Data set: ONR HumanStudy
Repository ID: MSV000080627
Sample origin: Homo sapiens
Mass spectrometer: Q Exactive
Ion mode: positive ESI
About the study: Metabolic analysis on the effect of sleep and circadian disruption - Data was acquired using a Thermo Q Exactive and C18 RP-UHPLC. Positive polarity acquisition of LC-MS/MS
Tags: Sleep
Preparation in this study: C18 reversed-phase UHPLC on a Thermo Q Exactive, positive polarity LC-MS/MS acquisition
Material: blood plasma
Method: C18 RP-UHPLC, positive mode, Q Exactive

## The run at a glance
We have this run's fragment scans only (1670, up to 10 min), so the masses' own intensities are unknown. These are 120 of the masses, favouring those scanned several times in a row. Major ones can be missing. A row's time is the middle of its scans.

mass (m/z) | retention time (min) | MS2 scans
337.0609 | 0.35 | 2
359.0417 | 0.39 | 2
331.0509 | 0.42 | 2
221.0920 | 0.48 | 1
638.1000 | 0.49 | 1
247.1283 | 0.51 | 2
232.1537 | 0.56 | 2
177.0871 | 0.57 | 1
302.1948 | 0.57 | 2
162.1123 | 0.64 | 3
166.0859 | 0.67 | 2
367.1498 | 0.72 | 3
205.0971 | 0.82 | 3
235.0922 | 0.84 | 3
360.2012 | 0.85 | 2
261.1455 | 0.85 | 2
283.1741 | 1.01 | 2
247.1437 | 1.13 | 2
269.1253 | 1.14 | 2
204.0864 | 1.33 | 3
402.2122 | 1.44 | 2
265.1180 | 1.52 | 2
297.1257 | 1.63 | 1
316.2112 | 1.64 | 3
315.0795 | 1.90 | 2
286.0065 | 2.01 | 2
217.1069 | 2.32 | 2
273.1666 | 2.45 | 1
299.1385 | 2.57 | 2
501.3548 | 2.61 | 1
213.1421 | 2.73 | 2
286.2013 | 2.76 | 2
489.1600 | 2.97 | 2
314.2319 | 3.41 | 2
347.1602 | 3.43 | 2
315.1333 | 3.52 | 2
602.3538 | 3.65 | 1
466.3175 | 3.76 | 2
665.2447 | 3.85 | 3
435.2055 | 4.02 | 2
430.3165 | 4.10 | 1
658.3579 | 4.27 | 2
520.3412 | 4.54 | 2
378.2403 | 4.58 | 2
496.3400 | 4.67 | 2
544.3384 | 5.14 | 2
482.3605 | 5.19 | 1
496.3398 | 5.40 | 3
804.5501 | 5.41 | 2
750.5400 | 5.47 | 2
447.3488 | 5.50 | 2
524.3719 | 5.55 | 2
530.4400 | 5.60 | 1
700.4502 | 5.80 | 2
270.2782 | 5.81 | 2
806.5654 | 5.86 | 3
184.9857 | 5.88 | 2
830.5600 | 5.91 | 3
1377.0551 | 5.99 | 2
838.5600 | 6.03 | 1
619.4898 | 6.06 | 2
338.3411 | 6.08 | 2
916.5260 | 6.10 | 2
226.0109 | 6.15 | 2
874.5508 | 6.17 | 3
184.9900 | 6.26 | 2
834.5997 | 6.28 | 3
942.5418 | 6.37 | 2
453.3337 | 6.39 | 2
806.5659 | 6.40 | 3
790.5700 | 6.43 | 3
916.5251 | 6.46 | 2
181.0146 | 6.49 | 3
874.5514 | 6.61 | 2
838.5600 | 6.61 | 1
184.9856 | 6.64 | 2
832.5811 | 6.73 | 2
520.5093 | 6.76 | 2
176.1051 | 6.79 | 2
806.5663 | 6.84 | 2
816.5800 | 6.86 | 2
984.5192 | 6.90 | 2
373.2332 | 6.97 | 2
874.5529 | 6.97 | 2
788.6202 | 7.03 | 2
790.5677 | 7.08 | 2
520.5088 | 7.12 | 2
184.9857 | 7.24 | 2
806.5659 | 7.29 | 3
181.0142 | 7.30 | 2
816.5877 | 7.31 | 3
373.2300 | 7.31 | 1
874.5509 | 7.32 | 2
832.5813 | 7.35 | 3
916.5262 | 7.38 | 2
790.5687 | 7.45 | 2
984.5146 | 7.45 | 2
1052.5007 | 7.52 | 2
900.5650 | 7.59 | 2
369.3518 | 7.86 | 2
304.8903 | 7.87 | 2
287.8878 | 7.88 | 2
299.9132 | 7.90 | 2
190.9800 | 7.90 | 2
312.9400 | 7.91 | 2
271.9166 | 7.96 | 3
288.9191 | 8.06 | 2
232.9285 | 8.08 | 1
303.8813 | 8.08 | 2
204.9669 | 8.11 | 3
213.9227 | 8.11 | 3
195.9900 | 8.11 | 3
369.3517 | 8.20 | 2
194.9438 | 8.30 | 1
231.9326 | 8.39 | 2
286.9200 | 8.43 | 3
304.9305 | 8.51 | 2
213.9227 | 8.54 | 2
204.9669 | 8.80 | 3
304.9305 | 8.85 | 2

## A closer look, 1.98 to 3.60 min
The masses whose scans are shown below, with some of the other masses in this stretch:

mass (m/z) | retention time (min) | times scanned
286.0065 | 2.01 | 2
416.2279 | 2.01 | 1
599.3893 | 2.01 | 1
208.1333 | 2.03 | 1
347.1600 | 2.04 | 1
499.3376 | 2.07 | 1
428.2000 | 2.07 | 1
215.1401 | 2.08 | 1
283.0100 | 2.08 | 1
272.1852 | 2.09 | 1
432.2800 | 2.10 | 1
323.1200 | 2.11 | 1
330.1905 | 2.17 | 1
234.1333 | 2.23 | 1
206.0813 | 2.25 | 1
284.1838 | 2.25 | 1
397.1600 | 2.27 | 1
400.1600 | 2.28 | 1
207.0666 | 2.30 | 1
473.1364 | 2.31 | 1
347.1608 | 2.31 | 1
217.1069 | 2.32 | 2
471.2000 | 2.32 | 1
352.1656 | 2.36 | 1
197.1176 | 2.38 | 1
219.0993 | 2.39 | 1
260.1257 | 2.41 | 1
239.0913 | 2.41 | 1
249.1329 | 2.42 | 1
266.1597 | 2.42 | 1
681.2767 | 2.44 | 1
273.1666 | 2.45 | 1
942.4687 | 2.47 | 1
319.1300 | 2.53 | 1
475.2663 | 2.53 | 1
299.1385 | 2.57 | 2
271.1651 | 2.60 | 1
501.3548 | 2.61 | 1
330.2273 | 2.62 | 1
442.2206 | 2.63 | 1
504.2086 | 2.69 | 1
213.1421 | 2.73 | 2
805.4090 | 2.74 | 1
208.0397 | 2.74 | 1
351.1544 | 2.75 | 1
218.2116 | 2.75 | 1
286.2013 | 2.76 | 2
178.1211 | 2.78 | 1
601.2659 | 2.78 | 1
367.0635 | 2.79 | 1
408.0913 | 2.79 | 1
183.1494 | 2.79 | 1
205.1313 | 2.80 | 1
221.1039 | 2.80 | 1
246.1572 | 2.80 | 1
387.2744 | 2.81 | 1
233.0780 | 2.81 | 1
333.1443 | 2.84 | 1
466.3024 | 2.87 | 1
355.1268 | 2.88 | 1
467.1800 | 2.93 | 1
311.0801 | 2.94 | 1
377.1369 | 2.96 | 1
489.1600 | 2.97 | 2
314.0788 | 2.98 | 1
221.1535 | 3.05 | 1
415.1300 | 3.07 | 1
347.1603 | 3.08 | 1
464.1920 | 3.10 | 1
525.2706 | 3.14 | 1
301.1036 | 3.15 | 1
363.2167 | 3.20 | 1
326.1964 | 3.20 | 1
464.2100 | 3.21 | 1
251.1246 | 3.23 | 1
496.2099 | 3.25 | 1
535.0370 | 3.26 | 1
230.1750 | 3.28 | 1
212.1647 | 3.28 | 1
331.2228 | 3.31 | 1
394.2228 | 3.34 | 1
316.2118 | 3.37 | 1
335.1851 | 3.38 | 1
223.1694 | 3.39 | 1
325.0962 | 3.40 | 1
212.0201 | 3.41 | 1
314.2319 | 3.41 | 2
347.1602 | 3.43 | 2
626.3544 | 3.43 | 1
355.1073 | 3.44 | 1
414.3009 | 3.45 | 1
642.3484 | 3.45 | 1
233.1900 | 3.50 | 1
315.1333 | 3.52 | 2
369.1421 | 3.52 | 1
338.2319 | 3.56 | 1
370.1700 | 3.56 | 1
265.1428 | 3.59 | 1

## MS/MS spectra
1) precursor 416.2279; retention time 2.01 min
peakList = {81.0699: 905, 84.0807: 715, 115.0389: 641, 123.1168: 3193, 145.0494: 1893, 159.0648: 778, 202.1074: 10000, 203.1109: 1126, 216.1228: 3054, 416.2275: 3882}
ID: Ion C20H34NO8+, likely [M+H]+ of C20H33NO8; structure open.
Peaks: 81.0699 C6H9+; 84.0807 C5H10N+; 115.0389 C5H7O3+; 123.1168 C9H15+; 145.0494 C6H9O4+; 159.0648 C7H11O4+; 202.1074 C9H16NO4+; 216.1228 C10H18NO4+; 416.2275 C20H34NO8+ precursor

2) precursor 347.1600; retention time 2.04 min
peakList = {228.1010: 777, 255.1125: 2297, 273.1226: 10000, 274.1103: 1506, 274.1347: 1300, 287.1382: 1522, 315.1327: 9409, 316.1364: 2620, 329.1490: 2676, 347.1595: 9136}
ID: The ion is C18H23N2O5+.
Peaks: 228.1010 C14H14NO2+; 255.1125 C15H15N2O2+ (loss of C3H8O3); 273.1226 C15H17N2O3+ (loss of C3H6O2); 274.1103 C18H14N2O+•; 287.1382 C16H19N2O3+ (loss of C2H4O2); 315.1327 C17H19N2O4+ (loss of CH4O); 329.1490 C18H21N2O4+ (loss of H2O); 347.1595 C18H23N2O5+ precursor

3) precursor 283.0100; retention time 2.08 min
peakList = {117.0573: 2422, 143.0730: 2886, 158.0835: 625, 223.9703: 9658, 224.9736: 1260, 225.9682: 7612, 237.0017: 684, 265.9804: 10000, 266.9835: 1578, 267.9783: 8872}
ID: Ion C11H12BrN2O2+, likely [M+H]+ of C11H11BrN2O2; structure open.
Peaks: 117.0573 C8H7N+•; 143.0730 C10H9N+•; 223.9703 C9H7BrNO+ (loss of C2H5NO); 237.0017 C10H10BrN2+ (loss of CH2O2); 265.9804 C11H9BrNO2+ (loss of NH3)
Chance of each structure for C11H11BrN2O2 [M+H]+: 5-Bromo-tryptophan, NC(Cc1c[nH]c2ccc(Br)cc12)C(=O)O: 0.22; 2-amino-3-(6-bromo-1H-indol-3-yl)propanoic acid, NC(Cc1c[nH]c2cc(Br)ccc12)C(=O)O: 0.21; none of these: 0.57

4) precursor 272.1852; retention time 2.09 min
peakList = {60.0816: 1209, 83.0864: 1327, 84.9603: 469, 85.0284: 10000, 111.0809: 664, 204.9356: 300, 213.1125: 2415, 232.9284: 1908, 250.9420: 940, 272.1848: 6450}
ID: Lipid: CAR 7:1 (C14H25NO4, [M+H]+). The chain is known only by its carbons and double bonds.
Peaks: 60.0816 C3H10N+; 83.0864 C6H11+; 85.0284 C4H5O2+; 111.0809 C7H11O+; 213.1125 C11H17O4+ (loss of C3H9N); 272.1848 C14H26NO4+ precursor

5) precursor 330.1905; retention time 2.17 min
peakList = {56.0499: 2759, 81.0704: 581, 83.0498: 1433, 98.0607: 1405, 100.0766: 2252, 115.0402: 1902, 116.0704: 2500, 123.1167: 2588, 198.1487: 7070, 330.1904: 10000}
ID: The ion is C16H28NO6+.
Peaks: 56.0499 C3H6N+; 81.0704 C6H9+; 83.0498 C5H7O+; 98.0607 C5H8NO+; 100.0766 C5H10NO+; 116.0704 C5H10NO2+; 123.1167 C9H15+; 198.1487 C11H20NO2+; 330.1904 C16H28NO6+ precursor

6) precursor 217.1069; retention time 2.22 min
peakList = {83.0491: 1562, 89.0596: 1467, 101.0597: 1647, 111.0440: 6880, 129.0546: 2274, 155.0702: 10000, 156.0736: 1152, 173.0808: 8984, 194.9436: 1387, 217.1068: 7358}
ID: The ion is C10H17O5+.
Peaks: 83.0491 C5H7O+; 89.0596 C4H9O2+; 101.0597 C5H9O2+; 111.0440 C6H7O2+; 129.0546 C6H9O3+ (loss of C4H8O2); 155.0702 C8H11O3+ (loss of C2H6O2); 173.0808 C8H13O4+ (loss of C2H4O); 217.1068 C10H17O5+ precursor

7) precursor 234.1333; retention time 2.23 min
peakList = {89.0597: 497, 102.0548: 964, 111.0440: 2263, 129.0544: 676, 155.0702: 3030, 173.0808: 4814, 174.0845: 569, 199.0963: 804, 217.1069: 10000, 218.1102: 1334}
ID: The ion is C10H20NO5+.
Peaks: 89.0597 C4H9O2+; 111.0440 C6H7O2+; 129.0544 C6H9O3+; 155.0702 C8H11O3+; 173.0808 C8H13O4+ (loss of C2H7NO); 199.0963 C10H15O4+ (loss of H2O + NH3); 217.1069 C10H17O5+ (loss of NH3)

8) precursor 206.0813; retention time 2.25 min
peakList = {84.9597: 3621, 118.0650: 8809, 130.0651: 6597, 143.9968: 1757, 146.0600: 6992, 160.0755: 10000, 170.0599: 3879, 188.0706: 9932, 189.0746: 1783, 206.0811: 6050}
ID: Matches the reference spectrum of Indolelactic acid. Formula C11H11NO3, ion [M+H]+, structure O=C(O)C(O)Cc1c[nH]c2ccccc12.
Peaks: 118.0650 C8H8N+ (piece *c1c[nH]c2ccccc12); 130.0651 C9H8N+ indolylmethyl (quinolinium); 146.0600 C9H8NO+ (loss of C2H4O2); 160.0755 C10H10NO+ (loss of CH2O2); 170.0599 C11H8NO+ (loss of 2 H2O); 188.0706 C11H10NO2+ (loss of H2O); 206.0811 C11H12NO3+ precursor

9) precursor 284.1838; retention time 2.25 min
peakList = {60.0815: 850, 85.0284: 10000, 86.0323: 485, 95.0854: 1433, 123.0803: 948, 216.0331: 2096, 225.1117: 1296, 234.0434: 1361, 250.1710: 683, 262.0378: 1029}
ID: The ion is C15H26NO4+.
Peaks: 60.0815 C3H10N+; 85.0284 C4H5O2+; 95.0854 C7H11+; 123.0803 C8H11O+; 225.1117 C12H17O4+ (loss of C3H9N)

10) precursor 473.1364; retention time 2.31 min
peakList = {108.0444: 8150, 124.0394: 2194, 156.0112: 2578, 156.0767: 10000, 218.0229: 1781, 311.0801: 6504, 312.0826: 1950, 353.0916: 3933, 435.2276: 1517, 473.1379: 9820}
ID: Ion C18H25N4O9S+, likely [M+H]+ of C18H24N4O9S; structure open.
Peaks: 108.0444 C6H6NO+; 124.0394 C6H6NO2+; 156.0112 C6H6NO2S+; 156.0767 C6H10N3O2+; 473.1379 C18H25N4O9S+ precursor
Chance of each structure for C18H24N4O9S [M+H]+: COc1cc(NS(=O)(=O)c2ccc(NC3OC(CO)C(O)C(O)C3O)cc2)nc(OC)n1 (in silico): 0.18; none of these: 0.82

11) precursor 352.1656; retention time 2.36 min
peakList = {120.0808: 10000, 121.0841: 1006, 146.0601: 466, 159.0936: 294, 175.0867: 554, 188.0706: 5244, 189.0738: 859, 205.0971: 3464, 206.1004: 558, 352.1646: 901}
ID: Neutral formula C20H21N3O3 ([M+H]+); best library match H-phe-trp-oh, SMILES c1ccc(CC(N)C(=O)NC(Cc2c[nH]c3ccccc23)C(=O)O)cc1.
Peaks: 120.0808 C8H10N+ phenylalanine immonium; 146.0601 C9H8NO+; 175.0867 C10H11N2O+; 188.0706 C11H10NO2+ (piece *C(Cc1c[nH]c2ccccc12)C(=O)O); 205.0971 C11H13N2O2+ (piece *NC(Cc1c[nH]c2ccccc12)C(=O)O); 352.1646 C20H22N3O3+ precursor

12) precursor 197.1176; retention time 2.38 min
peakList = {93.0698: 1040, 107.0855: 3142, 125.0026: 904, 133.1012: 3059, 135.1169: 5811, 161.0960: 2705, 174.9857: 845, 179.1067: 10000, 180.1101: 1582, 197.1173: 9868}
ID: Neutral formula C11H16O3 ([M+H]+); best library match Loliolide, SMILES CC1(C)CC(O)CC2(C)OC(=O)C=C12.
Peaks: 93.0698 C7H9+; 107.0855 C8H11+ (loss of C3H6O3); 133.1012 C10H13+ (loss of CH2O2 + H2O); 135.1169 C10H15+ (loss of CH2O3); 161.0960 C11H13O+ (loss of 2 H2O); 179.1067 C11H15O2+ (loss of H2O); 197.1173 C11H17O3+ precursor

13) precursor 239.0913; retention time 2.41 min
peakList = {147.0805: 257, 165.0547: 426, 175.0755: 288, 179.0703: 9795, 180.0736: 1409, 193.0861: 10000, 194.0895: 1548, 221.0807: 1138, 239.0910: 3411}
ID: Ion C12H15O5+, likely [M+H]+ of C12H14O5; structure open.
Peaks: 165.0547 C9H9O3+ (loss of C3H6O2); 179.0703 C10H11O3+ (loss of C2H4O2); 193.0861 C11H13O3+ (loss of CH2O2); 221.0807 C12H13O4+ (loss of H2O); 239.0910 C12H15O5+ precursor
Chance of each structure for C12H14O5 [M+H]+: 3-carboxy-4-methyl-5-propylene-2-furanpropanoic acid, CC=Cc1oc(CCC(=O)O)c(C(=O)O)c1C: 0.40; 3,4-dimethyl-5-carboxyethyl-2-furanacrylic acid, Cc1c(C=CC(=O)O)oc(CCC(=O)O)c1C: 0.05; none of these: 0.55

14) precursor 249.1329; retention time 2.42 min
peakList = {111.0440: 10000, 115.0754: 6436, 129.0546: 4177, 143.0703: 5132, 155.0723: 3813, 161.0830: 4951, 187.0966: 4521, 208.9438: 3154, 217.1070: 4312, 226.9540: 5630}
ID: Ion C11H21O6+, likely [M+H]+ of C11H20O6; structure open.
Peaks: 111.0440 C6H7O2+; 115.0754 C6H11O2+; 129.0546 C6H9O3+; 143.0703 C7H11O3+; 187.0966 C9H15O4+ (loss of C2H6O2); 217.1070 C10H17O5+ (loss of CH4O)
Chance of each structure for C11H20O6 [M+H]+: 6-O-[2-(2-hydroxyethoxy)ethyl] 1-O-methyl hexanedioate, COC(=O)CCCCC(=O)OCCOCCO (in silico): 0.07; O=C(O)CCCCCC(=O)OCCOCCO (in silico): 0.04; COCCOC(=O)CCCCC(=O)OCCO (in silico): 0.03; none of these: 0.86

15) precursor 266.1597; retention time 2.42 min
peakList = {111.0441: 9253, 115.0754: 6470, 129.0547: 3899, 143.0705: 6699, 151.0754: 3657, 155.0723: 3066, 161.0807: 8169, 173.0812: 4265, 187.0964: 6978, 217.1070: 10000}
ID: Appears at about the same time as scan 14, and the two masses fit one molecule, C11H20O6, as [M+H]+ there and [M+NH4]+ here. So this ion is probably C11H24NO6+.
Peaks: 111.0441 C6H7O2+; 115.0754 C6H11O2+; 129.0547 C6H9O3+; 143.0705 C7H11O3+; 151.0754 C9H11O2+; 161.0807 C7H13O4+; 173.0812 C8H13O4+; 187.0964 C9H15O4+; 217.1070 C10H17O5+
Chance of each structure for C11H20O6 [M+NH4]+: O=C(O)CCCCCC(=O)OCCOCCO (in silico): 0.09; 6-O-[2-(2-hydroxyethoxy)ethyl] 1-O-methyl hexanedioate, COC(=O)CCCCC(=O)OCCOCCO (in silico): 0.04; COCCOC(=O)CCCCC(=O)OCCO (in silico): 0.03; none of these: 0.84

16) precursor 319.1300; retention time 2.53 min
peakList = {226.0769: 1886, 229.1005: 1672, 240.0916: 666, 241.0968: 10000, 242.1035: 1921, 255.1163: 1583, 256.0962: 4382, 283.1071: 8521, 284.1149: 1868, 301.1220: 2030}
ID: Ion C16H19N2O5+, likely [M+H]+ of C16H18N2O5; structure open.
Peaks: 241.0968 C14H13N2O2+ (loss of C2H6O3); 242.1035 C11H16NO5+ (loss of C5H3N); 256.0962 C15H14NO3+ (loss of CH5NO2); 283.1071 C16H15N2O3+ (loss of 2 H2O); 284.1149 C16H16N2O3+•
Chance of each structure for C16H18N2O5 [M+H]+: C=CC1=C(C)C(=O)NC1(O)C=C1NC(=O)C(CCC(=O)O)=C1C: 0.19; C=CC1=C(C)C(=O)NC1=CC1(O)NC(=O)C(CCC(=O)O)=C1C: 0.08; C=CC1=C(C)C(O)(C=C2NC(=O)C(CCC(=O)O)=C2C)NC1=O: 0.06; none of these: 0.67

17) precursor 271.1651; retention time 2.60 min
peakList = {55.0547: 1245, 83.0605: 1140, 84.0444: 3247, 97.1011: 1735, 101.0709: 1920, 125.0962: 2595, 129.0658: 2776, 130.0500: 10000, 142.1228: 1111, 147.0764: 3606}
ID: Ion C13H23N2O4+, likely [M+H]+ of C13H22N2O4; structure open. Likely class: Carboxylic acids and derivatives.
Peaks: 55.0547 C4H7+; 83.0605 C4H7N2+; 84.0444 C4H6NO+; 97.1011 C7H13+; 101.0709 C4H9N2O+; 125.0962 C8H13O+; 129.0658 C5H9N2O2+; 130.0500 C5H8NO3+; 142.1228 C8H16NO+; 147.0764 C5H11N2O3+

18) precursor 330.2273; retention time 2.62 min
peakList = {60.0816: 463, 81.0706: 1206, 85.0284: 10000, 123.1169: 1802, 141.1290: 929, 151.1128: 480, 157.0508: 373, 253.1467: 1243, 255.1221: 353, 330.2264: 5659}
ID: [M+H]+ of CAR 10:1;O, C17H31NO5 (rule-based lipid annotation).
Peaks: 60.0816 C3H10N+; 81.0706 C6H9+; 85.0284 C4H5O2+; 123.1169 C9H15+; 330.2264 C17H32NO5+ precursor

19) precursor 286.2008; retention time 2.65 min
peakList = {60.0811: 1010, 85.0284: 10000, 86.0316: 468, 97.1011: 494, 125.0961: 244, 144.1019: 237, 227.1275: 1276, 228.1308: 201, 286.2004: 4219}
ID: The ion is C15H28NO4+.
Peaks: 60.0811 C3H10N+; 85.0284 C4H5O2+; 97.1011 C7H13+; 227.1275 C12H19O4+ (loss of C3H9N); 286.2004 C15H28NO4+ precursor

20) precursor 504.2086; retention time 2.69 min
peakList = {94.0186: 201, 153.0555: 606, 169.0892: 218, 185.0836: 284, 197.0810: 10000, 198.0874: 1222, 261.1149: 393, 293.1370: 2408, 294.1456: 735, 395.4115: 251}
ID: Ion C22H34NO12+, likely [M+NH4]+ of C22H30O12; structure open.
Peaks: 153.0555 C8H9O3+; 197.0810 C10H13O4+; 198.0874 C10H14O4+•; 293.1370 C16H21O5+

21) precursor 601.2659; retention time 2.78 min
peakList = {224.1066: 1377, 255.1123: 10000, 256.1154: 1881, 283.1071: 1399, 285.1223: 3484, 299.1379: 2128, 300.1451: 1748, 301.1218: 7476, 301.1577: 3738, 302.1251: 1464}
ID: Ion C33H37N4O7+, likely [M+H]+ of C33H36N4O7; structure open.
Peaks: 224.1066 C15H14NO+; 255.1123 C15H15N2O2+; 283.1071 C16H15N2O3+; 285.1223 C16H17N2O3+; 299.1379 C17H19N2O3+; 300.1451 C14H22NO6+; 301.1218 C21H17O2+; 301.1577 C22H21O+

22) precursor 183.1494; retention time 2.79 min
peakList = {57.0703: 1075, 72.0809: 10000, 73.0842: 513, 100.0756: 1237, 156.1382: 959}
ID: Ion C10H19N2O+, likely [M+H]+ of C10H18N2O; structure open.
Peaks: 57.0703 C4H9+; 72.0809 C4H10N+; 100.0756 C5H10NO+ (loss of C5H9N); 156.1382 C9H18NO+ (loss of HCN)

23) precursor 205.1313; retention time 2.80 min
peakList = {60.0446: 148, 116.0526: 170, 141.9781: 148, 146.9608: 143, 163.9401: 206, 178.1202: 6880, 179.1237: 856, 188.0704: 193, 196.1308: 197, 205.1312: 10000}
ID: Appears at about the same time as scan 22, and together they fit one molecule, C10H18N2O, as [M+H]+ there and [M+Na]+ here. That would make the ion C10H18N2NaO+.
Peaks: 178.1202 C9H17NNaO+ (loss of HCN); 205.1312 C10H18N2NaO+ precursor

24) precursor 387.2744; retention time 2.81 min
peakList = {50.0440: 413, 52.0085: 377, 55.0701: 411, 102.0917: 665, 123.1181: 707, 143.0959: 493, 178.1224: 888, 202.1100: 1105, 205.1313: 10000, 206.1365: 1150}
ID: Elutes with scan 22, and together they fit one molecule, C10H18N2O, as [M+H]+ there and [2M+Na]+ here. That would make the ion C20H36N4NaO2+.
Peaks: 102.0917 C5H12NO+; 178.1224 C11H16NO+; 202.1100 C12H14N2O+•; 205.1313 C10H18N2NaO+

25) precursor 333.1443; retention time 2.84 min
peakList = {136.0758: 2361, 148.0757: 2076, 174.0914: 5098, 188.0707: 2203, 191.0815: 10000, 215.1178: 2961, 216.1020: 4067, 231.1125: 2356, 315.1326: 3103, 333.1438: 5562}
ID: Ion C17H21N2O5+, likely [M+H]+ of C17H20N2O5; structure open.
Peaks: 136.0758 C8H10NO+; 148.0757 C9H10NO+; 174.0914 C11H12NO+; 188.0707 C11H10NO2+; 191.0815 C10H11N2O2+; 215.1178 C13H15N2O+; 216.1020 C13H14NO2+; 231.1125 C13H15N2O2+; 315.1326 C17H19N2O4+ (loss of H2O); 333.1438 C17H21N2O5+ precursor

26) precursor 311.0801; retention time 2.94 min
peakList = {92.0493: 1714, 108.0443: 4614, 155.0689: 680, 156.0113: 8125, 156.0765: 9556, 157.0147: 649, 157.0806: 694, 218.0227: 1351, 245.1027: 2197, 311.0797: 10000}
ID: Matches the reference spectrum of Sulfadimethoxine. Formula C12H14N4O4S, ion [M+H]+, structure COc1cc(NS(=O)(=O)c2ccc(N)cc2)nc(OC)n1. Alternative with the same formula: Sulfadoxine (COc1ncnc(NS(=O)(=O)c2ccc(N)cc2)c1OC).
Peaks: 92.0493 C6H6N+; 108.0443 C6H6NO+; 156.0113 C6H6NO2S+; 156.0765 C6H10N3O2+; 218.0227 C6H8N3O4S+ (loss of C6H7N); 245.1027 C12H13N4O2+ (loss of H2O2S); 311.0797 C12H15N4O4S+ precursor

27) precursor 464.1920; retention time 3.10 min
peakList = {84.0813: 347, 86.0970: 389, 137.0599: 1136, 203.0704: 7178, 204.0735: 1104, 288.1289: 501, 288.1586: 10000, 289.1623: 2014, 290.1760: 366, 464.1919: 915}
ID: Ion C23H30NO9+, likely [M+H]+ of C23H29NO9; structure open.
Peaks: 137.0599 C8H9O2+; 203.0704 C12H11O3+; 288.1289 C9H22NO9+; 288.1586 C17H22NO3+; 464.1919 C23H30NO9+ precursor
Chance of each structure for C23H29NO9 [M+H]+: COc1cc(C=CC=CC(=O)N2CCCCC2)ccc1OC1OC(C(=O)O)C(O)C(O)C1O (in silico): 0.21; COc1ccc(C=CC=CC(=O)N2CCCCC2)cc1OC1OC(C(=O)O)C(O)C(O)C1O (in silico): 0.03; none of these: 0.76

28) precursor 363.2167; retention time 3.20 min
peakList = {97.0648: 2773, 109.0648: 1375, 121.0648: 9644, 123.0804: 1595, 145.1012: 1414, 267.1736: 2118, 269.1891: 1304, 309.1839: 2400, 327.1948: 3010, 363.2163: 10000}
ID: Neutral formula C21H30O5 ([M+H]+); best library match Hydrocortisone, SMILES CC12CCC(=O)C=C1CCC1C2C(O)CC2(C)C1CCC2(O)C(=O)CO.
Peaks: 97.0648 C6H9O+; 109.0648 C7H9O+; 121.0648 C8H9O+; 123.0804 C8H11O+; 145.1012 C11H13+; 267.1736 C19H23O+; 269.1891 C19H25O+ (loss of C2H6O4); 309.1839 C21H25O2+ (loss of 3 H2O); 327.1948 C21H27O3+ (loss of 2 H2O); 363.2163 C21H31O5+ precursor

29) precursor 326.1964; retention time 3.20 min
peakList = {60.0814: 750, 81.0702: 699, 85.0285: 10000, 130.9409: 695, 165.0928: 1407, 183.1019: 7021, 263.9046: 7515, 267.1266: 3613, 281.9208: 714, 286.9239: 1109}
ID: Fragments are those of a acylcarnitine. Mass fits CAR 10:3;O, C17H27NO5, as [M+H]+.
Peaks: 60.0814 C3H10N+; 81.0702 C6H9+; 85.0285 C4H5O2+; 183.1019 C10H15O3+

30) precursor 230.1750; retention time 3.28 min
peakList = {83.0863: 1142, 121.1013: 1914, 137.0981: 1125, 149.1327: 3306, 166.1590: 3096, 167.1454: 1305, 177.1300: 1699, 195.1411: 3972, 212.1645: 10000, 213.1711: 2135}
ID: Ion C12H24NO3+, likely [M+H]+ of C12H23NO3; structure open.
Peaks: 83.0863 C6H11+; 121.1013 C9H13+; 149.1327 C11H17+; 166.1590 C11H20N+ (loss of CH2O2 + H2O); 212.1645 C12H22NO2+ (loss of H2O)
Chance of each structure for C12H23NO3 [M+H]+: 12-amino-12-oxododecanoic acid, NC(=O)CCCCCCCCCCC(=O)O (in silico): 0.21; none of these: 0.79

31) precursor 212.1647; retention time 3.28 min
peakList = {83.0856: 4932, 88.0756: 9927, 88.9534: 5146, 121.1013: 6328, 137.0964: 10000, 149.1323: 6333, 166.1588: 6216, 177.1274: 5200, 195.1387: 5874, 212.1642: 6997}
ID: Comes out with scan 30, and together they fit one molecule, C12H23NO3, as [M+H]+ there and [M+H-H2O]+ here. The ion is then C12H22NO2+.
Peaks: 83.0856 C6H11+; 88.0756 C4H10NO+; 121.1013 C9H13+ (loss of C3H9NO2); 137.0964 C9H13O+ (loss of C3H9NO); 149.1323 C11H17+ (loss of CH5NO2); 166.1588 C11H20N+ (loss of CH2O2); 177.1274 C12H17O+ (loss of H2O + NH3); 195.1387 C12H19O2+ (loss of NH3); 212.1642 C12H22NO2+ precursor

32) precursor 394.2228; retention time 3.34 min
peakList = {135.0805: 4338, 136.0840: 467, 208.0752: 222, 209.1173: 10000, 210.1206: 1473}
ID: [M+NH4]+ of C21H28O6: Bisphenol A bis(2,3-dihydroxypropyl) ether, CC(C)(c1ccc(OCC(O)CO)cc1)c1ccc(OCC(O)CO)cc1.
Peaks: 135.0805 C9H11O+; 209.1173 C12H17O3+ (piece *C(C)(C)c1ccc(OCC(O)CO)cc1)
Chance of each structure for C21H28O6 [M+NH4]+: Bisphenol A bis(2,3-dihydroxypropyl) ether, CC(C)(c1ccc(OCC(O)CO)cc1)c1ccc(OCC(O)CO)cc1: 0.90; none of these: 0.10

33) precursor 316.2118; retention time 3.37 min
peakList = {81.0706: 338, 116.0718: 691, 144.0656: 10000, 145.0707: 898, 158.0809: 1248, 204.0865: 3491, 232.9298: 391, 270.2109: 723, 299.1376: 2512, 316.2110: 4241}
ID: Ion C16H30NO5+, likely [M+H]+ of C16H29NO5; structure open.
Peaks: 144.0656 C6H10NO3+; 158.0809 C7H12NO3+; 204.0865 C8H14NO5+; 316.2110 C16H30NO5+ precursor

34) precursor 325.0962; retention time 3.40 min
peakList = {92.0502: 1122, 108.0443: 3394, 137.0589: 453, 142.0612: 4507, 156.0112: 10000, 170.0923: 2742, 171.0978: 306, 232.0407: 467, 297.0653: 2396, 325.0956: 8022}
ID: Ion C13H17N4O4S+, likely [M+H]+ of C13H16N4O4S; structure open.
Peaks: 92.0502 C6H6N+; 108.0443 C6H6NO+; 137.0589 C8H9O2+; 142.0612 C5H8N3O2+; 156.0112 C6H6NO2S+; 170.0923 C7H12N3O2+; 297.0653 C11H13N4O4S+ (loss of C2H4); 325.0956 C13H17N4O4S+ precursor
Chance of each structure for C13H16N4O4S [M+H]+: CCOc1nc(NS(=O)(=O)c2ccc(N)cc2)cc(OC)n1 (in silico): 0.09; CCOc1cc(NS(=O)(=O)c2ccc(N)cc2)nc(OC)n1 (in silico): 0.05; CCOc1cc(OC)nc(NS(=O)(=O)c2ccc(N)cc2)n1 (in silico): 0.03; none of these: 0.83

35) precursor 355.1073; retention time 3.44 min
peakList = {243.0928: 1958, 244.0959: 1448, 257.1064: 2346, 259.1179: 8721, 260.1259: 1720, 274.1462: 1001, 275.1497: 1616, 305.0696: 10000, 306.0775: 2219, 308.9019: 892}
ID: Ion C14H19N4O5S+, likely [M+H]+ of C14H18N4O5S; structure open.
Peaks: 243.0928 C11H17NO3S+•; 244.0959 C12H12N4O2+•; 257.1064 C10H17N4O2S+ (loss of C4H2O3); 259.1179 C13H15N4O2+ (loss of CH4O3S); 260.1259 C13H16N4O2+•; 275.1497 C14H19N4O2+ (loss of SO3); 305.0696 C13H13N4O3S+; 306.0775 C13H14N4O3S+•

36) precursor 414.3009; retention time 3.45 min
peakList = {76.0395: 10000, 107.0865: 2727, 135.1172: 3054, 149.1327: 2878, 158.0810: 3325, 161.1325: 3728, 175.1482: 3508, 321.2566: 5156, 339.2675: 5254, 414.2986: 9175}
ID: The ion is C26H40NO3+. Possibly formed in the source.
Peaks: 76.0395 C2H6NO2+; 107.0865 C8H11+; 135.1172 C10H15+; 149.1327 C11H17+; 158.0810 C7H12NO3+; 161.1325 C12H17+; 175.1482 C13H19+; 321.2566 C24H33+ (loss of C2H7NO3); 339.2675 C24H35O+ (loss of C2H5NO2); 414.2986 C26H40NO3+ precursor

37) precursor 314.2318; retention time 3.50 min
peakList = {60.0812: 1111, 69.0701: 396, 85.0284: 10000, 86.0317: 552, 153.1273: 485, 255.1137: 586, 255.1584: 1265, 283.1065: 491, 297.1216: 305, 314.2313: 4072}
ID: acylcarnitine; CAR 10:1; C17H31NO4; [M+H]+.
Peaks: 60.0812 C3H10N+; 85.0284 C4H5O2+; 153.1273 C10H17O+; 255.1584 C14H23O4+ (loss of C3H9N); 314.2313 C17H32NO4+ precursor

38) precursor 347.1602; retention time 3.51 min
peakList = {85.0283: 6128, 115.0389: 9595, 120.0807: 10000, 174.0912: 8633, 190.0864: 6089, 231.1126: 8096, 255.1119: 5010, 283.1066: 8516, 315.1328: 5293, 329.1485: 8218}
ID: Ion C18H23N2O5+, likely [M+H]+ of C18H22N2O5; structure open.
Peaks: 85.0283 C4H5O2+; 115.0389 C5H7O3+; 120.0807 C8H10N+; 174.0912 C11H12NO+; 190.0864 C11H12NO2+; 231.1126 C13H15N2O2+; 255.1119 C15H15N2O2+ (loss of C3H8O3); 283.1066 C16H15N2O3+; 315.1328 C17H19N2O4+ (loss of CH4O); 329.1485 C18H21N2O4+ (loss of H2O)

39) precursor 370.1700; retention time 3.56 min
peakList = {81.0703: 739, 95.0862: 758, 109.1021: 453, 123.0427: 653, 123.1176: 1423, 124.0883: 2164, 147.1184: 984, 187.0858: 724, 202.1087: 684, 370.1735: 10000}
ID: By mass alone: 123.1176 C9H15+, 109.1021 C8H13+, 95.0862 C7H11+, 81.0703 C6H9+. No formula scored well. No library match.

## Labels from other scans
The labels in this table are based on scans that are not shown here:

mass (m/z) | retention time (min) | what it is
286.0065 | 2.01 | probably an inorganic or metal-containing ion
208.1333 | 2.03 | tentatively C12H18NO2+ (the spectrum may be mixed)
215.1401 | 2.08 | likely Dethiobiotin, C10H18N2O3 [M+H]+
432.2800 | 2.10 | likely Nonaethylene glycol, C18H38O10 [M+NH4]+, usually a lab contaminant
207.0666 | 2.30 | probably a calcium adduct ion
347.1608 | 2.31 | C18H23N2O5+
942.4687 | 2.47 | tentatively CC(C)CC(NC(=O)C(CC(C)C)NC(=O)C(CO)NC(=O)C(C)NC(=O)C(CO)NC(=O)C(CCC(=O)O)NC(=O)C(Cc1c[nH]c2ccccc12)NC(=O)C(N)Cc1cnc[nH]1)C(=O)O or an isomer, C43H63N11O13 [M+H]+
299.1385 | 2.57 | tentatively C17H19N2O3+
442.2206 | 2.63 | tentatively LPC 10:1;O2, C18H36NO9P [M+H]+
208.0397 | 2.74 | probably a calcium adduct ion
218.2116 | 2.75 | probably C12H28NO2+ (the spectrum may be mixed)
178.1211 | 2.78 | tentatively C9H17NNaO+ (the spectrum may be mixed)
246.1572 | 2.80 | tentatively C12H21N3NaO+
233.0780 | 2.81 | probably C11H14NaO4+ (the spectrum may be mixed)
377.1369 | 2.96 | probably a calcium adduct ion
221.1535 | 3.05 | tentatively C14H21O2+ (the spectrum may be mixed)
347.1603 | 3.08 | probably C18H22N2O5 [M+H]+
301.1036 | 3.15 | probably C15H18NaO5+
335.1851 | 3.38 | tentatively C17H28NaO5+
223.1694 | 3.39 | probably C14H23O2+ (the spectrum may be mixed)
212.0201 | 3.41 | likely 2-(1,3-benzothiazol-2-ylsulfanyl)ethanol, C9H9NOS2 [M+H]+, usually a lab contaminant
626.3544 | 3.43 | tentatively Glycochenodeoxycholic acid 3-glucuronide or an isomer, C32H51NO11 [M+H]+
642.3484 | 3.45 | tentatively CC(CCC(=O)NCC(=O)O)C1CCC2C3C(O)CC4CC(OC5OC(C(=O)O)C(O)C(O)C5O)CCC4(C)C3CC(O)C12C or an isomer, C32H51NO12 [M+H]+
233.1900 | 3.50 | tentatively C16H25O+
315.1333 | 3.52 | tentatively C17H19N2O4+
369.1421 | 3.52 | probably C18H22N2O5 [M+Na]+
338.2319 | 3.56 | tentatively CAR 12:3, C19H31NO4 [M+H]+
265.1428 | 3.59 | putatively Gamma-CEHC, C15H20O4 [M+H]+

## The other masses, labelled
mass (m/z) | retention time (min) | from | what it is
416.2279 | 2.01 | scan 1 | probably C20H33NO8 [M+H]+
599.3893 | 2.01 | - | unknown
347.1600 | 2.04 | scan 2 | C18H23N2O5+
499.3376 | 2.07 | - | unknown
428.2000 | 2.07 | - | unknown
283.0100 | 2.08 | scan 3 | probably C11H11BrN2O2 [M+H]+
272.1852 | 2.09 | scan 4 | CAR 7:1, C14H25NO4 [M+H]+
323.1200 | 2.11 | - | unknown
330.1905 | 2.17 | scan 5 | C16H28NO6+
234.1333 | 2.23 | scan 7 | C10H20NO5+
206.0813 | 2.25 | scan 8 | putatively Indolelactic acid, C11H11NO3 [M+H]+
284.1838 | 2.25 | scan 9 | C15H26NO4+
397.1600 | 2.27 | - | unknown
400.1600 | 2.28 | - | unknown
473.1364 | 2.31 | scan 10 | probably C18H24N4O9S [M+H]+
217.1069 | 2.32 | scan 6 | C10H17O5+
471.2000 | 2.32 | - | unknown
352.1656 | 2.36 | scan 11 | putatively H-phe-trp-oh, C20H21N3O3 [M+H]+
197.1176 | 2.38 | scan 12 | putatively Loliolide, C11H16O3 [M+H]+
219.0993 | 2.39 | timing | probably [M+Na]+ of the molecule that gives 197.1176 (putatively Loliolide)
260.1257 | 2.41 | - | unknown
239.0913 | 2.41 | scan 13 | probably C12H14O5 [M+H]+
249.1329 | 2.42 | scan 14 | probably C11H20O6 [M+H]+
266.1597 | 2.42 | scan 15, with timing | probably [M+NH4]+ of the molecule that gives 249.1329 (C11H20O6)
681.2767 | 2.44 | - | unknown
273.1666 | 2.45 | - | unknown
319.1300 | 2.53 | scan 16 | probably C16H18N2O5 [M+H]+
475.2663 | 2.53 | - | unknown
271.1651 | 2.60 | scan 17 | probably C13H22N2O4 [M+H]+
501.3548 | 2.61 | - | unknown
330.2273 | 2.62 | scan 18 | CAR 10:1;O, C17H31NO5 [M+H]+
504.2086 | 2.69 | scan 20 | probably C22H30O12 [M+NH4]+
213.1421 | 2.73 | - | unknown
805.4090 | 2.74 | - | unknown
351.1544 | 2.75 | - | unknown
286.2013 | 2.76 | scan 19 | C15H28NO4+
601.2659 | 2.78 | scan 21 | probably C33H36N4O7 [M+H]+
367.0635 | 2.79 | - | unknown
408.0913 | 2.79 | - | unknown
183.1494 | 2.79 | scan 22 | probably C10H18N2O [M+H]+
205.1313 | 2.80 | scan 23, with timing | probably [M+Na]+ of the molecule that gives 183.1494 (C10H18N2O)
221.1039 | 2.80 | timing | probably [M+K]+ of the molecule that gives 183.1494 (C10H18N2O)
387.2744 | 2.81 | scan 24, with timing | probably [2M+Na]+ of the molecule that gives 183.1494 (C10H18N2O)
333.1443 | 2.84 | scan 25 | probably C17H20N2O5 [M+H]+
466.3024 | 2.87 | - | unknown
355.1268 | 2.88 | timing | probably [M+Na]+ of the molecule that gives 333.1443 (C17H20N2O5)
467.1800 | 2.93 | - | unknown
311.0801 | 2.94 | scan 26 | putatively Sulfadimethoxine or an isomer, C12H14N4O4S [M+H]+, often an added standard
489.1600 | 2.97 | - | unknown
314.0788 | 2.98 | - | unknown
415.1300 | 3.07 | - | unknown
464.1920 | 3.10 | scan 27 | probably C23H29NO9 [M+H]+
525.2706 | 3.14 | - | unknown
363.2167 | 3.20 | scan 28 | putatively Hydrocortisone, C21H30O5 [M+H]+
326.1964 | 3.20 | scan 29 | CAR 10:3;O, C17H27NO5 [M+H]+
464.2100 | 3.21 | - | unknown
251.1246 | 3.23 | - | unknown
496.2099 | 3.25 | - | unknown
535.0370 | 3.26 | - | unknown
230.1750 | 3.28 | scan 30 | probably C12H23NO3 [M+H]+
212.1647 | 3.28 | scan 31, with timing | probably [M+H-H2O]+ of the molecule that gives 230.1750 (C12H23NO3)
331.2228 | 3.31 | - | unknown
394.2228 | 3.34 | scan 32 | Bisphenol A bis(2,3-dihydroxypropyl) ether, C21H28O6 [M+NH4]+, usually a lab contaminant
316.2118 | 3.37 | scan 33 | probably C16H29NO5 [M+H]+
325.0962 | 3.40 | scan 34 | probably C13H16N4O4S [M+H]+
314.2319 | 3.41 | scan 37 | CAR 10:1, C17H31NO4 [M+H]+
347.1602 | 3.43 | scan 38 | probably C18H22N2O5 [M+H]+
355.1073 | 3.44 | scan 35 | probably C14H18N4O5S [M+H]+
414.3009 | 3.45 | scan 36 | C26H40NO3+
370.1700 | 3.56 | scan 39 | unknown

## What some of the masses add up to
- At 2.38 min, 2 masses probably come from one molecule, putatively Loliolide (C11H16O3): 197.1176 [M+H]+ and 219.0993 [M+Na]+.
- At 2.42 min, 2 masses probably come from one molecule, C11H20O6: 249.1329 [M+H]+ and 266.1597 [M+NH4]+.
- At 2.79 min, 4 masses probably come from one molecule, C10H18N2O: 183.1494 [M+H]+, 205.1313 [M+Na]+, 221.1039 [M+K]+ and 387.2744 [2M+Na]+.
- At 2.84 min, 2 masses probably come from one molecule, C17H20N2O5: 333.1443 [M+H]+ and 355.1268 [M+Na]+.
- At 3.28 min, 2 masses probably come from one molecule, C12H23NO3: 230.1750 [M+H]+ and 212.1647 [M+H-H2O]+.